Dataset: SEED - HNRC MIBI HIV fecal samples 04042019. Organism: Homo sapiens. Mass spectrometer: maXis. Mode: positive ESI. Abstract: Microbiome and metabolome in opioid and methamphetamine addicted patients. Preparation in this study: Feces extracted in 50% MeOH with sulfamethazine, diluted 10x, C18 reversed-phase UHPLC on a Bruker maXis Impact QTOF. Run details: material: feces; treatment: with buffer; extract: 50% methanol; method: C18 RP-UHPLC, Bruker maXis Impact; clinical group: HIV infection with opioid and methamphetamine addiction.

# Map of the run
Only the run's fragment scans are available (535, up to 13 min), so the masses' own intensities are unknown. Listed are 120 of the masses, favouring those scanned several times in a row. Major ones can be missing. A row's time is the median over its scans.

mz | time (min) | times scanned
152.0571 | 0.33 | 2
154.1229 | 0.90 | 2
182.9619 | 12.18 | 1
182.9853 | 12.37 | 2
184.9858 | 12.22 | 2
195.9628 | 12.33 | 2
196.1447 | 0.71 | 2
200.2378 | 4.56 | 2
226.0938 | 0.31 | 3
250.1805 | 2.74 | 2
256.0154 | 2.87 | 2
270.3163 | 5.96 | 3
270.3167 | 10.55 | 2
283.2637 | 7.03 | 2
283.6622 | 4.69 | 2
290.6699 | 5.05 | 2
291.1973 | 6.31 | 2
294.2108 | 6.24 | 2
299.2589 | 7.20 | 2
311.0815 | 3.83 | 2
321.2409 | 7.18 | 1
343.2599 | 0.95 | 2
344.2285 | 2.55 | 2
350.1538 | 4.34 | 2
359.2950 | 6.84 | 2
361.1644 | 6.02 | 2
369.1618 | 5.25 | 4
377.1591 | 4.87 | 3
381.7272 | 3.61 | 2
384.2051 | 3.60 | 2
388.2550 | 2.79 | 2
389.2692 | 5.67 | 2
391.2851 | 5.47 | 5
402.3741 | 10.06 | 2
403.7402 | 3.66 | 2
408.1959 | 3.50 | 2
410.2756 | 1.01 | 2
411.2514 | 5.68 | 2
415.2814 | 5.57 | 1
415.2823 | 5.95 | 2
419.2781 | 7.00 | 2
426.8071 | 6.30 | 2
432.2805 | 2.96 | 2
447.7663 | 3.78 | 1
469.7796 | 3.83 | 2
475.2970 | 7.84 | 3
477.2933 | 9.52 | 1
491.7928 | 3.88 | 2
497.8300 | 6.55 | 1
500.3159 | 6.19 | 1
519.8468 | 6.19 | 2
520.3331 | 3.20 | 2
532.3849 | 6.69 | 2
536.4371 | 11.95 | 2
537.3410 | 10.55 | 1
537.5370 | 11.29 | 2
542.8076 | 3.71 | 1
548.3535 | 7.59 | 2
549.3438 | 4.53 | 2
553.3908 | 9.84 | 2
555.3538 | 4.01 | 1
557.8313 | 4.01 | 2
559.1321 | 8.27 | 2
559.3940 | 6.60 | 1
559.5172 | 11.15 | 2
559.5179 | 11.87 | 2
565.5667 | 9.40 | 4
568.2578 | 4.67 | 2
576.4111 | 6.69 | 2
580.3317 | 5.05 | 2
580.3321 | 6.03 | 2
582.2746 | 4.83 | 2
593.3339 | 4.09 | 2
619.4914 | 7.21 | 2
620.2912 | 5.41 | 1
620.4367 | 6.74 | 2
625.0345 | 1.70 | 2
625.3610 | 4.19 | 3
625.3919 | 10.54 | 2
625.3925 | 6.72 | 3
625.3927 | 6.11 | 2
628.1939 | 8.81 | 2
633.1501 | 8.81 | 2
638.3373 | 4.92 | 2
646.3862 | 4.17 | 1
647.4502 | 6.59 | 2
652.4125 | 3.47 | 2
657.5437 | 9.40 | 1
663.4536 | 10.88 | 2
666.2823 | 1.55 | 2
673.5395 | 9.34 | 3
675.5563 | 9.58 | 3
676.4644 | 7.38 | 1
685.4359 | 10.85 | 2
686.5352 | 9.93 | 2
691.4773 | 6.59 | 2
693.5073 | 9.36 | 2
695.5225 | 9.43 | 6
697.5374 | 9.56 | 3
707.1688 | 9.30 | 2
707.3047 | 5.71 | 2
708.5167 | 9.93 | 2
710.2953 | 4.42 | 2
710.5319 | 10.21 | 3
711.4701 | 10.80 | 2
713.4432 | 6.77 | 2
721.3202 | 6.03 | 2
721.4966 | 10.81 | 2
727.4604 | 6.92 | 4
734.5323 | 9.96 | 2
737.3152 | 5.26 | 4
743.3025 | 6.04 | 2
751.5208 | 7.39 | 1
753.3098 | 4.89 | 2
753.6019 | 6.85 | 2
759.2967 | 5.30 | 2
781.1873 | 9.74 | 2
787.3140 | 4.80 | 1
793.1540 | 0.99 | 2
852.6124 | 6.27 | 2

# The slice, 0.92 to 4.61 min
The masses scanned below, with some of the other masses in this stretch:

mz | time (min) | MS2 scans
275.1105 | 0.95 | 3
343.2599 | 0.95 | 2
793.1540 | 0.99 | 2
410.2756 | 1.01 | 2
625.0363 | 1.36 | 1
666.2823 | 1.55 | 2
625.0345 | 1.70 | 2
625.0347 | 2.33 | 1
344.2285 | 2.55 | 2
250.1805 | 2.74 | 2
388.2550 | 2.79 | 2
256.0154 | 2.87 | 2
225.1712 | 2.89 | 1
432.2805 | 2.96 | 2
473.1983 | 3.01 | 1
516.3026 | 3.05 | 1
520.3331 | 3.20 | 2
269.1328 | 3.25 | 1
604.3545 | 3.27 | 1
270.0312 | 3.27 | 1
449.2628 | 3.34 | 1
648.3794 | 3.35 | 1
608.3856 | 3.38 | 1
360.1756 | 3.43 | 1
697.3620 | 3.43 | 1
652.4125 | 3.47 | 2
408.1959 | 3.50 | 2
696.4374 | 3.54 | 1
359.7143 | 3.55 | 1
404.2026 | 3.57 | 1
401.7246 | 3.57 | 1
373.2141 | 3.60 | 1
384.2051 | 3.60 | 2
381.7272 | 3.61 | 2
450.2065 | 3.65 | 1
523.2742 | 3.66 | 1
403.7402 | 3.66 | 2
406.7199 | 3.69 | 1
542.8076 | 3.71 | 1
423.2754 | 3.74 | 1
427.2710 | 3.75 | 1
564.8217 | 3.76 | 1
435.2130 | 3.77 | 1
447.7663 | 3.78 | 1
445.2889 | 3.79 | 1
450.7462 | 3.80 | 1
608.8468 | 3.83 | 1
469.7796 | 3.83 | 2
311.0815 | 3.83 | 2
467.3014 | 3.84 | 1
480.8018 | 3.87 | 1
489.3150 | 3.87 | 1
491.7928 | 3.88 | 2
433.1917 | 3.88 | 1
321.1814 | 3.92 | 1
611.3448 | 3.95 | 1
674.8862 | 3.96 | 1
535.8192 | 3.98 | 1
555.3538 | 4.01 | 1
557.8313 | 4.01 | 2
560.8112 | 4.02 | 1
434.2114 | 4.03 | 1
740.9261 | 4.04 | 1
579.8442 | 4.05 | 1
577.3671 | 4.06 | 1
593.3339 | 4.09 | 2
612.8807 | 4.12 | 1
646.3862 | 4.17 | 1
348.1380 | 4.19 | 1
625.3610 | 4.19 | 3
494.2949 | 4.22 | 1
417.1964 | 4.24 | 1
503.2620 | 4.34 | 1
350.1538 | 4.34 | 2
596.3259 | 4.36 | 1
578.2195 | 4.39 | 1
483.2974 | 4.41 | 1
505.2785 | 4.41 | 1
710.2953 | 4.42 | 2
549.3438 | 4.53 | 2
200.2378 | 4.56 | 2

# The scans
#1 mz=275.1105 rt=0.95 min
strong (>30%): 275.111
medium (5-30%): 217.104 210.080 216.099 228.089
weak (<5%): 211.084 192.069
Ion formula probably C10H20NaO7+. A better scan would help confirm this.

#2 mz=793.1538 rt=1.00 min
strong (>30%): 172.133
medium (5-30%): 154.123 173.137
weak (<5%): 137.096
Small ions: 172.133 C9H18NO2+, 154.123 C9H16NO+. Formula: undetermined. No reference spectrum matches.

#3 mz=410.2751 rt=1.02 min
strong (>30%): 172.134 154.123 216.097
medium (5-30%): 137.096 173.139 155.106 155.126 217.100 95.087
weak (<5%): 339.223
Small ions: 172.134 C9H18NO2+, 154.123 C9H16NO+, 137.096 C9H13O+. Formula: undetermined. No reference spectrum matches.

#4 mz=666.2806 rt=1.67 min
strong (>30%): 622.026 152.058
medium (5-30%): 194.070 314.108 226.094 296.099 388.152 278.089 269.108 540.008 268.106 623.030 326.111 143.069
Ion formula probably C38H40N3O8+. This ion alone may not settle the call. Some main peaks are unassigned, so the spectrum may be mixed.

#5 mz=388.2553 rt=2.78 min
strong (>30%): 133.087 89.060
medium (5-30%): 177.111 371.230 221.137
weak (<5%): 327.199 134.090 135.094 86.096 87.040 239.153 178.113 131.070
Likely Octaethylene glycol, OCCOCCOCCOCCOCCOCCOCCOCCO (C16H34O9, [M+NH4]+). Likely class: Organooxygen compounds.
Chance of each structure for C16H34O9 [M+NH4]+: Octaethylene glycol, OCCOCCOCCOCCOCCOCCOCCOCCO, p=0.89 | something else, p=0.11
Peaks: 89.060: C4H9O2+ | 133.087: C6H13O3+

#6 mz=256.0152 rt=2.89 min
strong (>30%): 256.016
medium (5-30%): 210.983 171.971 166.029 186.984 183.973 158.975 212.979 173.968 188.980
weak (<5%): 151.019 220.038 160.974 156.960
C9H7Cl2N5, seen as [M+H]+; assigned to lamotrigine, Nc1nnc(-c2cccc(Cl)c2Cl)c(N)n1.

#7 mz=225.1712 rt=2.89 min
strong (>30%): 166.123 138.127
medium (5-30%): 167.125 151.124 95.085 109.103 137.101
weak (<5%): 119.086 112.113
Tentative formulas, best first: C11H21N4O+, score 0.54. The first would be C11H20N4O as [M+H]+. Under C11H21N4O+: fragment formulas: 166.123 C10H16NO+, 151.124 C9H15N2+, 138.127 C9H16N+, 119.086 C9H11+, 95.085 C7H11+. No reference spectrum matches.

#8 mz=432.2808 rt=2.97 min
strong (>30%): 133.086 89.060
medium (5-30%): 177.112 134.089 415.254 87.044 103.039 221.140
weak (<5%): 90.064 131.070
Likely Nonaethylene glycol, OCCOCCOCCOCCOCCOCCOCCOCCOCCO (C18H38O10, [M+NH4]+). Likely class: Organooxygen compounds.
Chance of each structure for C18H38O10 [M+NH4]+: Nonaethylene glycol, OCCOCCOCCOCCOCCOCCOCCOCCOCCO, p=0.87 | something else, p=0.13
Peaks: 87.044: C4H7O2+ | 89.060: C4H9O2+ | 103.039: C4H7O3+ | 133.086: C6H13O3+ | 177.112: C8H17O4+ | 415.254: C18H39O10+

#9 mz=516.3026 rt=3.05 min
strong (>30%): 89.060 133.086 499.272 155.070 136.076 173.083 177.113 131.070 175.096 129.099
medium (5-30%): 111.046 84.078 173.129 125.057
Composition C22H46NO12+; not identified further. A better scan would help confirm this.
Peaks: 89.060: C4H9O2+ | 131.070: C6H11O3+ | 133.086: C6H13O3+ | 155.070: C8H11O3+ | 173.083: C11H11NO+• | 175.096: C8H15O4+ | 177.113: C8H17O4+

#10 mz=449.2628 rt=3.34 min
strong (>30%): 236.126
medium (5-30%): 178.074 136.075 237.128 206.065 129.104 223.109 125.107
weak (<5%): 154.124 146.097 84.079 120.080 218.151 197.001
Ion formula probably C22H38N2NaO6+. This ion alone may not settle the call.
Peaks: 125.107: C7H13N2+ | 136.075: C8H10NO+ | 146.097: C10H12N+ | 154.124: C9H16NO+ | 178.074: C9H10N2O2+• | 206.065: C7H12NO6+ | 236.126: C11H19NNaO3+

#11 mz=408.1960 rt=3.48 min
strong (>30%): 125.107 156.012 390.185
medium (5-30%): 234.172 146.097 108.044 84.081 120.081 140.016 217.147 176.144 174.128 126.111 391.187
[M+H]+ of C20H29N3O4S; best candidate, uncertain: CC(C)(O)CN(CC(O)C(N)Cc1ccccc1)S(=O)(=O)c1ccc(N)cc1. Likely class: Benzene and substituted derivatives.
Chance of each structure for C20H29N3O4S [M+H]+: CC(C)(O)CN(CC(O)C(N)Cc1ccccc1)S(=O)(=O)c1ccc(N)cc1, p=0.54 | something else, p=0.46
Peaks: 84.081: C5H10N+ | 108.044: C6H6NO+ | 120.081: C8H10N+ | 125.107: C7H13N2+ | 140.016: C6H6NOS+ | 146.097: C10H12N+ | 156.012: C6H6NO2S+ | 174.128: C12H16N+ | 176.144: C12H18N+ | 217.147: C14H19NO+• | 234.172: C14H22N2O+• | 390.185: C20H28N3O3S+

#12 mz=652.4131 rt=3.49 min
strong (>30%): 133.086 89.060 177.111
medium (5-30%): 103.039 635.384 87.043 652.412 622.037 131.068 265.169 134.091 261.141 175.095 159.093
[M+NH4]+ of C28H58O15; best candidate, uncertain: HO-PEG14-OH, OCCOCCOCCOCCOCCOCCOCCOCCOCCOCCOCCOCCOCCOCCO. A better scan would help confirm this.
Chance of each structure for C28H58O15 [M+NH4]+: HO-PEG14-OH, OCCOCCOCCOCCOCCOCCOCCOCCOCCOCCOCCOCCOCCOCCO, p=0.62 | something else, p=0.38
Peaks: 87.043: C4H7O2+ | 89.060: C4H9O2+ | 103.039: C4H7O3+ | 133.086: C6H13O3+ | 635.384: C28H59O15+ | 652.412: C28H62NO15+ precursor

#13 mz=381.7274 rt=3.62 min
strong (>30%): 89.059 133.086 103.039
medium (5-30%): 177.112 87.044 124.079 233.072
Small ions: 103.039 C4H7O3+, 87.044 C4H7O2+. Formula: undetermined. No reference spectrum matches.

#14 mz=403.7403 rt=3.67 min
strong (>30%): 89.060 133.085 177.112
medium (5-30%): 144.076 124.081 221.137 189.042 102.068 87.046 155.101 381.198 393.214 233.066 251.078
Small ions: 144.076 C5H10N3O2+, 89.060 C4H9O2+. Formula: undetermined. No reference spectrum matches.

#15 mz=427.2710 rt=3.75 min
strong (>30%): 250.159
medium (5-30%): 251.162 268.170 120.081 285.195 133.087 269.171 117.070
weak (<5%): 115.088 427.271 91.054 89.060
Likely CC(C)C(NC(N)=O)C(=O)NC(Cc1ccccc1)CC(O)C(N)Cc1ccccc1 (C24H34N4O3, [M+H]+). Likely class: Carboxylic acids and derivatives.
Chance of each structure for C24H34N4O3 [M+H]+: CC(C)C(NC(N)=O)C(=O)NC(Cc1ccccc1)CC(O)C(N)Cc1ccccc1, p=0.72 | something else, p=0.28
Peaks: 117.070: C9H9+ | 120.081: C8H10N+ | 250.159: C18H20N+ | 268.170: C18H22NO+ | 427.271: C24H35N4O3+ precursor

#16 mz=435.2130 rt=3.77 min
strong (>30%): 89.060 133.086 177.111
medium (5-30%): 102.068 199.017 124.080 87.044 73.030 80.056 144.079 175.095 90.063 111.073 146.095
Small ions: 133.086 C6H13O3+, 89.060 C4H9O2+, 87.044 C4H7O2+. Formula: undetermined. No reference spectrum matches.

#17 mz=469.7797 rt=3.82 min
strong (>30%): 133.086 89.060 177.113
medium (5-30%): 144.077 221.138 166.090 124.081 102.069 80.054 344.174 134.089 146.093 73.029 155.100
Small ions: 133.086 C6H13O3+, 89.060 C4H9O2+, 73.029 C3H5O2+. Formula: undetermined. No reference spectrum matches.

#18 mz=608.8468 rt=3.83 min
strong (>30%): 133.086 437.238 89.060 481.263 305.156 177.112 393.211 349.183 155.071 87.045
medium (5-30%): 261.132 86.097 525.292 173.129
Small ions: 173.129 C8H17N2O2+, 133.086 C6H13O3+, 89.060 C4H9O2+. Formula: undetermined. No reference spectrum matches.

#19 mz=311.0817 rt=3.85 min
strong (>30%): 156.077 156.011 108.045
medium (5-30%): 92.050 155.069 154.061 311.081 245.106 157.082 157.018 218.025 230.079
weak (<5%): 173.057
Likely Sulfadimethoxine, COc1cc(NS(=O)(=O)c2ccc(N)cc2)nc(OC)n1 (C12H14N4O4S, [M+H]+).
Chance of each structure for C12H14N4O4S [M+H]+: Sulfadimethoxine, COc1cc(NS(=O)(=O)c2ccc(N)cc2)nc(OC)n1, p=0.79 | sulphamoprine, COc1cc(OC)nc(NS(=O)(=O)c2ccc(N)cc2)n1, p=0.09 | Sulfadoxine, COc1ncnc(NS(=O)(=O)c2ccc(N)cc2)c1OC, p=0.05 | something else, p=0.07
Peaks: 92.050: C6H6N+ | 108.045: C6H6NO+ | 154.061: C6H8N3O2+ | 155.069: C6H9N3O2+• | 156.011: C6H6NO2S+ | 156.077: C6H10N3O2+ | 157.018: C4H5N4OS+ | 173.057: C6H9N2O4+ | 311.081: C12H15N4O4S+ precursor

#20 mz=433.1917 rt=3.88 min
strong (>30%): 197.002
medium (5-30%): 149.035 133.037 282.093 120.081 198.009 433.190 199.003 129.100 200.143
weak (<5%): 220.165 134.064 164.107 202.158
Small ions: 120.081 C8H10N+. Tentative formulas, best first: C21H29N4O4S+, score 0.16. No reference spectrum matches.

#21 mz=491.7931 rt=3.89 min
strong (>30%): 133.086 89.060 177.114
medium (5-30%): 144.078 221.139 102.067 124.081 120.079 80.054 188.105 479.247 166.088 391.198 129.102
Small ions: 133.086 C6H13O3+, 129.102 C6H13N2O+, 89.060 C4H9O2+. Formula: undetermined. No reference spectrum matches.

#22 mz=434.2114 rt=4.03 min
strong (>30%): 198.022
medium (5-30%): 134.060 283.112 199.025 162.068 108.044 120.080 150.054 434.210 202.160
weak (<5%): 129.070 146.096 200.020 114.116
Likely CC(=O)Nc1ccc(S(=O)(=O)N(CC(C)C)CC(O)C(N)Cc2ccccc2)cc1 (C22H31N3O4S, [M+H]+).
Chance of each structure for C22H31N3O4S [M+H]+: CC(=O)Nc1ccc(S(=O)(=O)N(CC(C)C)CC(O)C(N)Cc2ccccc2)cc1, p=0.77 | something else, p=0.23
Peaks: 108.044: C6H6NO+ | 120.080: C8H10N+ | 129.070: C10H9+ | 134.060: C8H8NO+ | 146.096: C10H12N+ | 150.054: C8H8NO2+ | 198.022: C8H8NO3S+ | 202.160: C14H20N+ | 283.112: C13H19N2O3S+ | 434.210: C22H32N3O4S+ precursor

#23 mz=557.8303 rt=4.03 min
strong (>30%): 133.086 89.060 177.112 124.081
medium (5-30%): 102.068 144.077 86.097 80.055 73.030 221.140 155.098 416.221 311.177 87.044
Small ions: 144.077 C5H10N3O2+, 133.086 C6H13O3+, 89.060 C4H9O2+, 87.044 C4H7O2+, 86.097 C5H12N+. Formula: undetermined. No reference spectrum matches.

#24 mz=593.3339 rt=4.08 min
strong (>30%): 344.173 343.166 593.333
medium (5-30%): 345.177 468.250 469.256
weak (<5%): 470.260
C33H45N4O6+; most likely C33H44N4O6 as [M+H]+. No structure assigned. Likely class: Tetrapyrroles and derivatives.
Chance of each structure for C33H44N4O6 [M+H]+: CCC1=C(C)C(Cc2[nH]c(C=C3N=C(CC4NC(=O)C(C)C4CC)C(C)=C3CCC(=O)O)c(CCC(=O)O)c2C)NC1=O (in silico), p=0.16 | something else, p=0.84
Peaks: 343.166: C19H23N2O4+ | 344.173: C19H24N2O4+• | 468.250: C26H34N3O5+ | 469.256: C26H35N3O5+• | 593.333: C33H45N4O6+ precursor

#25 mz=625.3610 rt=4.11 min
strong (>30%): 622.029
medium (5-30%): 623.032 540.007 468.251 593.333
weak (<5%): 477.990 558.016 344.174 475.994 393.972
Composition C34H49N4O7+; not identified further. A better scan would help confirm this. Some main peaks are unassigned, so the spectrum may be mixed.

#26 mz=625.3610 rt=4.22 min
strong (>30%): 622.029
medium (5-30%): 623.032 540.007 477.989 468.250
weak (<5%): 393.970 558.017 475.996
Composition C34H49N4O7+; not identified further. A better scan would help confirm this. Some main peaks are unassigned, so the spectrum may be mixed.

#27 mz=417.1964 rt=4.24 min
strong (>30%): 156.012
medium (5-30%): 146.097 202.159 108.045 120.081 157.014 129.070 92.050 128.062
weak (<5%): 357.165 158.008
Small ions: 146.097 C10H12N+, 129.070 C10H9+, 120.081 C8H10N+, 108.045 C6H6NO+, 92.050 C6H6N+. Formula: undetermined. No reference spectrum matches.

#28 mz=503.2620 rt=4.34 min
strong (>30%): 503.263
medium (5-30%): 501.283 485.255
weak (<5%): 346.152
Ion formula probably C26H40NaO8+. This ion alone may not settle the call.

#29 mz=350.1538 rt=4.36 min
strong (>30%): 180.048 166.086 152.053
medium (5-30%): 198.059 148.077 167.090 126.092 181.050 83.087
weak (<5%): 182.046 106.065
Tentative formulas, best first: C17H24N3O3S+, score 0.89. The first would be C17H23N3O3S as [M+H]+. Under C17H24N3O3S+: fragment formulas: 198.059 C9H12NO2S+, 180.048 C9H10NOS+, 166.086 C9H12NO2+, 152.053 C8H10NS+, 148.077 C9H10NO+, 126.092 C7H12NO+, 106.065 C7H8N+. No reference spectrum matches.

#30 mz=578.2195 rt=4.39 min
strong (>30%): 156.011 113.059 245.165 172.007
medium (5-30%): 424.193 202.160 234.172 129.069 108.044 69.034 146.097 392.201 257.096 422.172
Small ions: 69.034 C4H5O+. Formula: undetermined. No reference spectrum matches.

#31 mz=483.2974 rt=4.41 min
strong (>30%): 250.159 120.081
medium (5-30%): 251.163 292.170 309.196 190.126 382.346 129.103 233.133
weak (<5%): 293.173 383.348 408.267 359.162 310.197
C27H39N4O4+; most likely C27H38N4O4 as [M+H]+. No structure assigned. Likely class: Carboxylic acids and derivatives.
Peaks: 120.081: C8H10N+ | 129.103: C6H13N2O+ | 233.133: C18H17+ | 250.159: C18H20N+ | 292.170: C20H22NO+ | 309.196: C20H25N2O+

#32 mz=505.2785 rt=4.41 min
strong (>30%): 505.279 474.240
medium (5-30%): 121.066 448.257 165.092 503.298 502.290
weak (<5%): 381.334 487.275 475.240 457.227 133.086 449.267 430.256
Comes out with scan 31, and together they fit one molecule, C27H38N4O4, as [M+H]+ there and [M+Na]+ here. So this ion is probably C27H38N4NaO4+.

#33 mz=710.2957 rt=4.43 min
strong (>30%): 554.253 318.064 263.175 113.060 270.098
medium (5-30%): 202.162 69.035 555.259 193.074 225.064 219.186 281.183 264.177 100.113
Small ions: 113.060 C6H9O2+. Formula: undetermined. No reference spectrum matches.

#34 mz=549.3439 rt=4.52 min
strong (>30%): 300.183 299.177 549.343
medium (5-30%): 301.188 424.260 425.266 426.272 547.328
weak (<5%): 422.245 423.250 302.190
C32H45N4O4+; most likely C32H44N4O4 as [M+H]+. No structure assigned. Likely class: Tetrapyrroles and derivatives. A better scan would help confirm this.
Peaks: 299.177: C18H23N2O2+ | 300.183: C18H24N2O2+• | 422.245: C25H32N3O3+ | 424.260: C25H34N3O3+ | 549.343: C32H45N4O4+ precursor

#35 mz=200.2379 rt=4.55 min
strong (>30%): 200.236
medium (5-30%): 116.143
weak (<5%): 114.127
Composition C13H30N+; not identified further. Likely class: Organonitrogen compounds.
Peaks: 116.143: C7H18N+ | 200.236: C13H30N+ precursor

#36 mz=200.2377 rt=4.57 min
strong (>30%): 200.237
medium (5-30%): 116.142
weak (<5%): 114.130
Composition C13H30N+; not identified further. A better scan would help confirm this.

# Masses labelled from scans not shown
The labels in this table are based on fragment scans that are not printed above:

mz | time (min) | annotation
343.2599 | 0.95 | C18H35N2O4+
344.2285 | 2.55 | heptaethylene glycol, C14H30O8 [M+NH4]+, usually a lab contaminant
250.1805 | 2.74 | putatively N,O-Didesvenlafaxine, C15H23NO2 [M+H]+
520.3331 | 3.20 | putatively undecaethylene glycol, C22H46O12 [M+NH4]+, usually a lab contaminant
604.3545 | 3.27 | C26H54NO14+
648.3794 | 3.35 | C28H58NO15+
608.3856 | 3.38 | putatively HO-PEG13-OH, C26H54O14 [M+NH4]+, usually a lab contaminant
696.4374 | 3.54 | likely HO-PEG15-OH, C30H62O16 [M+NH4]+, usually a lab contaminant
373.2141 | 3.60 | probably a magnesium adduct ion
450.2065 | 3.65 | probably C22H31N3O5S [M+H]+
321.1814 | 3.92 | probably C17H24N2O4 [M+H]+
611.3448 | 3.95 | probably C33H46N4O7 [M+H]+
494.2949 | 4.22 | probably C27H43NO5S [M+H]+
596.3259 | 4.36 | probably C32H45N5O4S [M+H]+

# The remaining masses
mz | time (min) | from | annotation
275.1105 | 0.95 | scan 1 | tentatively C10H20NaO7+
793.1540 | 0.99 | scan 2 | unassigned
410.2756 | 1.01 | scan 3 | unassigned
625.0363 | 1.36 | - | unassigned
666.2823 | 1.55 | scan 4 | tentatively C38H40N3O8+ (the spectrum may be mixed)
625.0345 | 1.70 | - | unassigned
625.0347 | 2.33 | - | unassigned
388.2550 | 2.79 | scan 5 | likely Octaethylene glycol, C16H34O9 [M+NH4]+, usually a lab contaminant
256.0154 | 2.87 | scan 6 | likely lamotrigine, C9H7Cl2N5 [M+H]+
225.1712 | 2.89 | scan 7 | unassigned
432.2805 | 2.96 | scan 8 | likely Nonaethylene glycol, C18H38O10 [M+NH4]+, usually a lab contaminant
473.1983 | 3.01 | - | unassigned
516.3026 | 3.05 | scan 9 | probably C22H46NO12+
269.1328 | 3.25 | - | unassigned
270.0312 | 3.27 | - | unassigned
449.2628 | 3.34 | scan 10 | tentatively C22H38N2NaO6+
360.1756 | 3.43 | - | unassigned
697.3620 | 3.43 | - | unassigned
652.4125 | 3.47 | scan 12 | tentatively HO-PEG14-OH, C28H58O15 [M+NH4]+, usually a lab contaminant
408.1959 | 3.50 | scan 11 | tentatively CC(C)(O)CN(CC(O)C(N)Cc1ccccc1)S(=O)(=O)c1ccc(N)cc1, C20H29N3O4S [M+H]+
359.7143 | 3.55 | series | likely a PEG-type polymer or detergent, in a series 44.026 Da apart in neutral mass
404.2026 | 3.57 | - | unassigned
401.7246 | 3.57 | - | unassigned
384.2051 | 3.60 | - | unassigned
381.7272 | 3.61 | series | likely a PEG-type polymer or detergent, in a series 44.026 Da apart in neutral mass
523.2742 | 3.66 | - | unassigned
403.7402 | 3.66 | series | likely a PEG-type polymer or detergent, in a series 44.026 Da apart in neutral mass
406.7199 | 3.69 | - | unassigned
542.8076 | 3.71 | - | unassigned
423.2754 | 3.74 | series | likely a PEG-type polymer or detergent, in a series 44.026 Da apart in neutral mass
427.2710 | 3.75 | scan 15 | likely CC(C)C(NC(N)=O)C(=O)NC(Cc1ccccc1)CC(O)C(N)Cc1ccccc1, C24H34N4O3 [M+H]+
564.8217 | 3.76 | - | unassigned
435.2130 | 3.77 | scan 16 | unassigned
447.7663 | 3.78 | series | likely a PEG-type polymer or detergent, in a series 44.026 Da apart in neutral mass
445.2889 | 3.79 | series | likely a PEG-type polymer or detergent, in a series 44.026 Da apart in neutral mass
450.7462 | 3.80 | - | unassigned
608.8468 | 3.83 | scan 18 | unassigned
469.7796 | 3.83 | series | likely a PEG-type polymer or detergent, in a series 44.026 Da apart in neutral mass
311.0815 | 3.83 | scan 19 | likely Sulfadimethoxine, C12H14N4O4S [M+H]+, often an added standard
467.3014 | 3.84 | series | likely a PEG-type polymer or detergent, in a series 44.026 Da apart in neutral mass
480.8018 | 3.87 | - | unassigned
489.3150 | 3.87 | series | likely a PEG-type polymer or detergent, in a series 44.026 Da apart in neutral mass
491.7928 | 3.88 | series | likely a PEG-type polymer or detergent, in a series 44.026 Da apart in neutral mass
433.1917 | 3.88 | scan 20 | unassigned
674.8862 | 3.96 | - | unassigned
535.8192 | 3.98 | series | likely a PEG-type polymer or detergent, in a series 44.026 Da apart in neutral mass
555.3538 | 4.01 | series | likely a PEG-type polymer or detergent, in a series 44.026 Da apart in neutral mass
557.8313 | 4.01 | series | likely a PEG-type polymer or detergent, in a series 44.026 Da apart in neutral mass
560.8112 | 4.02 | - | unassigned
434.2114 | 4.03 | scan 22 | likely CC(=O)Nc1ccc(S(=O)(=O)N(CC(C)C)CC(O)C(N)Cc2ccccc2)cc1, C22H31N3O4S [M+H]+
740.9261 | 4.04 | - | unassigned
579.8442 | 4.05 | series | likely a PEG-type polymer or detergent, in a series 44.026 Da apart in neutral mass
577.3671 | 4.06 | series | likely a PEG-type polymer or detergent, in a series 44.026 Da apart in neutral mass
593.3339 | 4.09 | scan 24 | probably C33H44N4O6 [M+H]+
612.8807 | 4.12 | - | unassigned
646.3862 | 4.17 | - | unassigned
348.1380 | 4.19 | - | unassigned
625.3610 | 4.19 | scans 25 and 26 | probably C34H49N4O7+ (the spectrum may be mixed)
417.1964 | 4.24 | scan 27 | unassigned
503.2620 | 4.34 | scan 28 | tentatively C26H40NaO8+
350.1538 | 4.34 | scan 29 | unassigned
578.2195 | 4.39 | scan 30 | unassigned
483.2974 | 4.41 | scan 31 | probably C27H38N4O4 [M+H]+
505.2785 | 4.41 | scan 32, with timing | probably [M+Na]+ of the molecule that gives 483.2974 (C27H38N4O4)
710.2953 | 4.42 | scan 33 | unassigned
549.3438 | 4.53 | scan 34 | probably C32H44N4O4 [M+H]+
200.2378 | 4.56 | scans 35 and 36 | C13H30N+

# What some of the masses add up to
- At 4.41 min, 2 masses probably come from one molecule, C27H38N4O4: 483.2974 [M+H]+ and 505.2785 [M+Na]+.